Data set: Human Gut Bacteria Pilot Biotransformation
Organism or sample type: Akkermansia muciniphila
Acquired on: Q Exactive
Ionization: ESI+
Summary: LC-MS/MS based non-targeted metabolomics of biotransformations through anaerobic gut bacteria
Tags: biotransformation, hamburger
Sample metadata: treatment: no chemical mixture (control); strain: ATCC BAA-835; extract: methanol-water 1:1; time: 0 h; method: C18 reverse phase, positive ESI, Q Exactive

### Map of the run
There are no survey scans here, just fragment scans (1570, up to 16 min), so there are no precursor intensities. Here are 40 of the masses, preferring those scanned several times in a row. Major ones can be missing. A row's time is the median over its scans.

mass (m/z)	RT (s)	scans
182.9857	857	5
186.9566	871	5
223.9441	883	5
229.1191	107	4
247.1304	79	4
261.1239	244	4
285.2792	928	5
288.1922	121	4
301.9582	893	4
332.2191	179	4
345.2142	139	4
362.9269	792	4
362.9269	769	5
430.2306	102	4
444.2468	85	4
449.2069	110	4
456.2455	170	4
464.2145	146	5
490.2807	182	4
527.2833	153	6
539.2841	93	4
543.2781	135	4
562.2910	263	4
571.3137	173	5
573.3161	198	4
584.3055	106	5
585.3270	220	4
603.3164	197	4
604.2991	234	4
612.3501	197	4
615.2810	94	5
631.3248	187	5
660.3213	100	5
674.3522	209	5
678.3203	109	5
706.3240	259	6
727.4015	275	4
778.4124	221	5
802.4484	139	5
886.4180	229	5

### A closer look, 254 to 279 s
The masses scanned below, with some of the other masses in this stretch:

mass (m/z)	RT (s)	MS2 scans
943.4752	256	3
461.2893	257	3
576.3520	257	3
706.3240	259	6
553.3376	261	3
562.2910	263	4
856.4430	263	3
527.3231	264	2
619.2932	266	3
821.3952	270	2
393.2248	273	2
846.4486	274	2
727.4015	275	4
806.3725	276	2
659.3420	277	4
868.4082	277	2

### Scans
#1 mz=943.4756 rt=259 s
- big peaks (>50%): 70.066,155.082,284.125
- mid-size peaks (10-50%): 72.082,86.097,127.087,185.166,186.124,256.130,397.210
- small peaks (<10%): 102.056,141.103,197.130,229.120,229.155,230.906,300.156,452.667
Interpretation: Tentative composition C40H67N10O16+. (p = 0.74).
Peak formulas, by exact mass:
  70.066 C4H8N+
  72.082 C4H10N+
  86.097 C5H12N+
  102.056 C4H8NO2+
  127.087 C6H11N2O+
  141.103 C7H13N2O+
  155.082 C7H11N2O2+
  185.166 C10H21N2O+
  186.124 C8H16N3O2+
  197.130 C10H17N2O2+
  229.155 C11H21N2O3+
  256.130 C11H18N3O4+
  284.125 C12H18N3O5+
  300.156 C13H22N3O5+

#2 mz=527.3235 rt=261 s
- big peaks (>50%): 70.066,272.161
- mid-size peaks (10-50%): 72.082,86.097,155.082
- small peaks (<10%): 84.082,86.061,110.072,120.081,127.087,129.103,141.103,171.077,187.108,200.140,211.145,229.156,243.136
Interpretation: By mass alone: 155.082 C7H11N2O2+, 129.103 C6H13N2O+, 127.087 C6H11N2O+, 86.097 C5H12N+, 84.082 C5H10N+.

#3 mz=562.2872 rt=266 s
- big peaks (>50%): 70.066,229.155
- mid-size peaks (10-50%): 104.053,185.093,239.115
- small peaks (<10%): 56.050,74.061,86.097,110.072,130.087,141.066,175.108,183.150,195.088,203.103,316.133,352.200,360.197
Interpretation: By mass alone: 86.097 C5H12N+, 70.066 C4H8N+.

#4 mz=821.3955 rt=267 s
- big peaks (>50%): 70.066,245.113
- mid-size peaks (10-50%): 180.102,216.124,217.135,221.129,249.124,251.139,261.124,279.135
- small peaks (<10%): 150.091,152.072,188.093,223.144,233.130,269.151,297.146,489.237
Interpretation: Tentative composition C38H57N6O14+. (p = 0.72).
Peak formulas, by exact mass:
  70.066 C4H8N+
  150.091 C9H12NO+
  180.102 C10H14NO2+
  216.124 C10H18NO4+
  217.135 C13H17N2O+
  221.129 C12H17N2O2+
  245.113 C10H17N2O5+
  249.124 C13H17N2O3+
  251.139 C13H19N2O3+
  261.124 C14H17N2O3+
  279.135 C14H19N2O4+
  297.146 C14H21N2O5+
  489.237 C24H33N4O7+

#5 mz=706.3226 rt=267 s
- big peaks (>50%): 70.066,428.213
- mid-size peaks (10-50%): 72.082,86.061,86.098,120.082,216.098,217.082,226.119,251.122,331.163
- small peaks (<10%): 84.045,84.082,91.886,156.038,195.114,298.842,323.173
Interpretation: Tentative composition C32H48N7O9S+. A better scan would help confirm this. (p = 0.72).
Peak formulas, by exact mass:
  70.066 C4H8N+
  72.082 C4H10N+
  84.045 C4H6NO+
  84.082 C5H10N+
  86.061 C4H8NO+
  86.098 C5H12N+
  120.082 C8H10N+
  195.114 C10H15N2O2+
  216.098 C8H14N3O4+
  217.082 C8H13N2O5+
  226.119 C10H16N3O3+
  251.122 C13H19N2OS+
  323.173 C15H23N4O4+
  331.163 C13H23N4O6+
  428.213 C22H30N5O2S+
Ranked candidates for C32H47N7O9S [M+H]+:
  CSCCC(N)C(=O)NC(Cc1ccccc1)C(=O)N1CCCC1C(=O)N1CCCC1C(=O)NC(CCC(N)=O)C(=O)NC(CO)C(=O)O (in silico): 0.12
  not listed: 0.88

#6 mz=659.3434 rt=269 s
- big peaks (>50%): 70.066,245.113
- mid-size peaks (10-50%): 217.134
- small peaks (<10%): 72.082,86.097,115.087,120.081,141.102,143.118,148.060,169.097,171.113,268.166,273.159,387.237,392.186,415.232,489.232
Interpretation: Likely CC(NC(=O)C(N)C(C)C)C(=O)N1CCCC1C(=O)NC(Cc1ccccc1)C(=O)N1CCCC1C(=O)NC(CCC(=O)O)C(=O)O or a close isomer (C32H46N6O9, [M+H]+). (p = 0.74). Likely class: Carboxylic acids and derivatives.
Peak formulas, by exact mass:
  70.066 C4H8N+
  72.082 C4H10N+
  120.081 C8H10N+
  171.113 C8H15N2O2+
  217.134 C13H17N2O+
  245.113 C8H15N5O4+•
  268.166 C13H22N3O3+

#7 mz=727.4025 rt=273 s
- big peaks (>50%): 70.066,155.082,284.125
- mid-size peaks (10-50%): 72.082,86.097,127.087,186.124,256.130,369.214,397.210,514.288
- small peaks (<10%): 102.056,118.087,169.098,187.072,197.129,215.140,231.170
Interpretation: Tentative composition C32H55N8O11+. (p = 0.64).
Peak formulas, by exact mass:
  70.066 C4H8N+
  72.082 C4H10N+
  86.097 C5H12N+
  102.056 C4H8NO2+
  118.087 C5H12NO2+
  127.087 C6H11N2O+
  155.082 C7H11N2O2+
  169.098 C8H13N2O2+
  186.124 C8H16N3O2+
  187.072 C7H11N2O4+
  197.129 C10H17N2O2+
  215.140 C10H19N2O3+
  231.170 C11H23N2O3+
  256.130 C11H18N3O4+
  284.125 C12H18N3O5+

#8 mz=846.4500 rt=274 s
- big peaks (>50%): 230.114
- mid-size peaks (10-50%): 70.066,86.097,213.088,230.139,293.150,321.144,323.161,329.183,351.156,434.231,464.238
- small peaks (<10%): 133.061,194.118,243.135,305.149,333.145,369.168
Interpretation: By mass alone: 86.097 C5H12N+, 70.066 C4H8N+.

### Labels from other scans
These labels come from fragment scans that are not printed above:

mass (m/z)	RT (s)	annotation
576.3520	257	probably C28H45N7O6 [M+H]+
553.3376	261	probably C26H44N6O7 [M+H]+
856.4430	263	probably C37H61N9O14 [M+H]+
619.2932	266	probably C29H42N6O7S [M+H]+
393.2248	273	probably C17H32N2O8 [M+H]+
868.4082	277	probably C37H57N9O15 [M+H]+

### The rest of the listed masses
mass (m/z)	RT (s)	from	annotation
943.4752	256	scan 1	tentatively C40H67N10O16+
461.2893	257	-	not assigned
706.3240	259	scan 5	tentatively C32H48N7O9S+
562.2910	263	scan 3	not assigned
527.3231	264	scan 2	not assigned
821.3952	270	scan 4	tentatively C38H57N6O14+
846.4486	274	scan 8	not assigned
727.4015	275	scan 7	tentatively C32H55N8O11+
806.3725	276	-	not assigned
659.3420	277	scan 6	likely CC(NC(=O)C(N)C(C)C)C(=O)N1CCCC1C(=O)NC(Cc1ccccc1)C(=O)N1CCCC1C(=O)NC(CCC(=O)O)C(=O)O or an isomer, C32H46N6O9 [M+H]+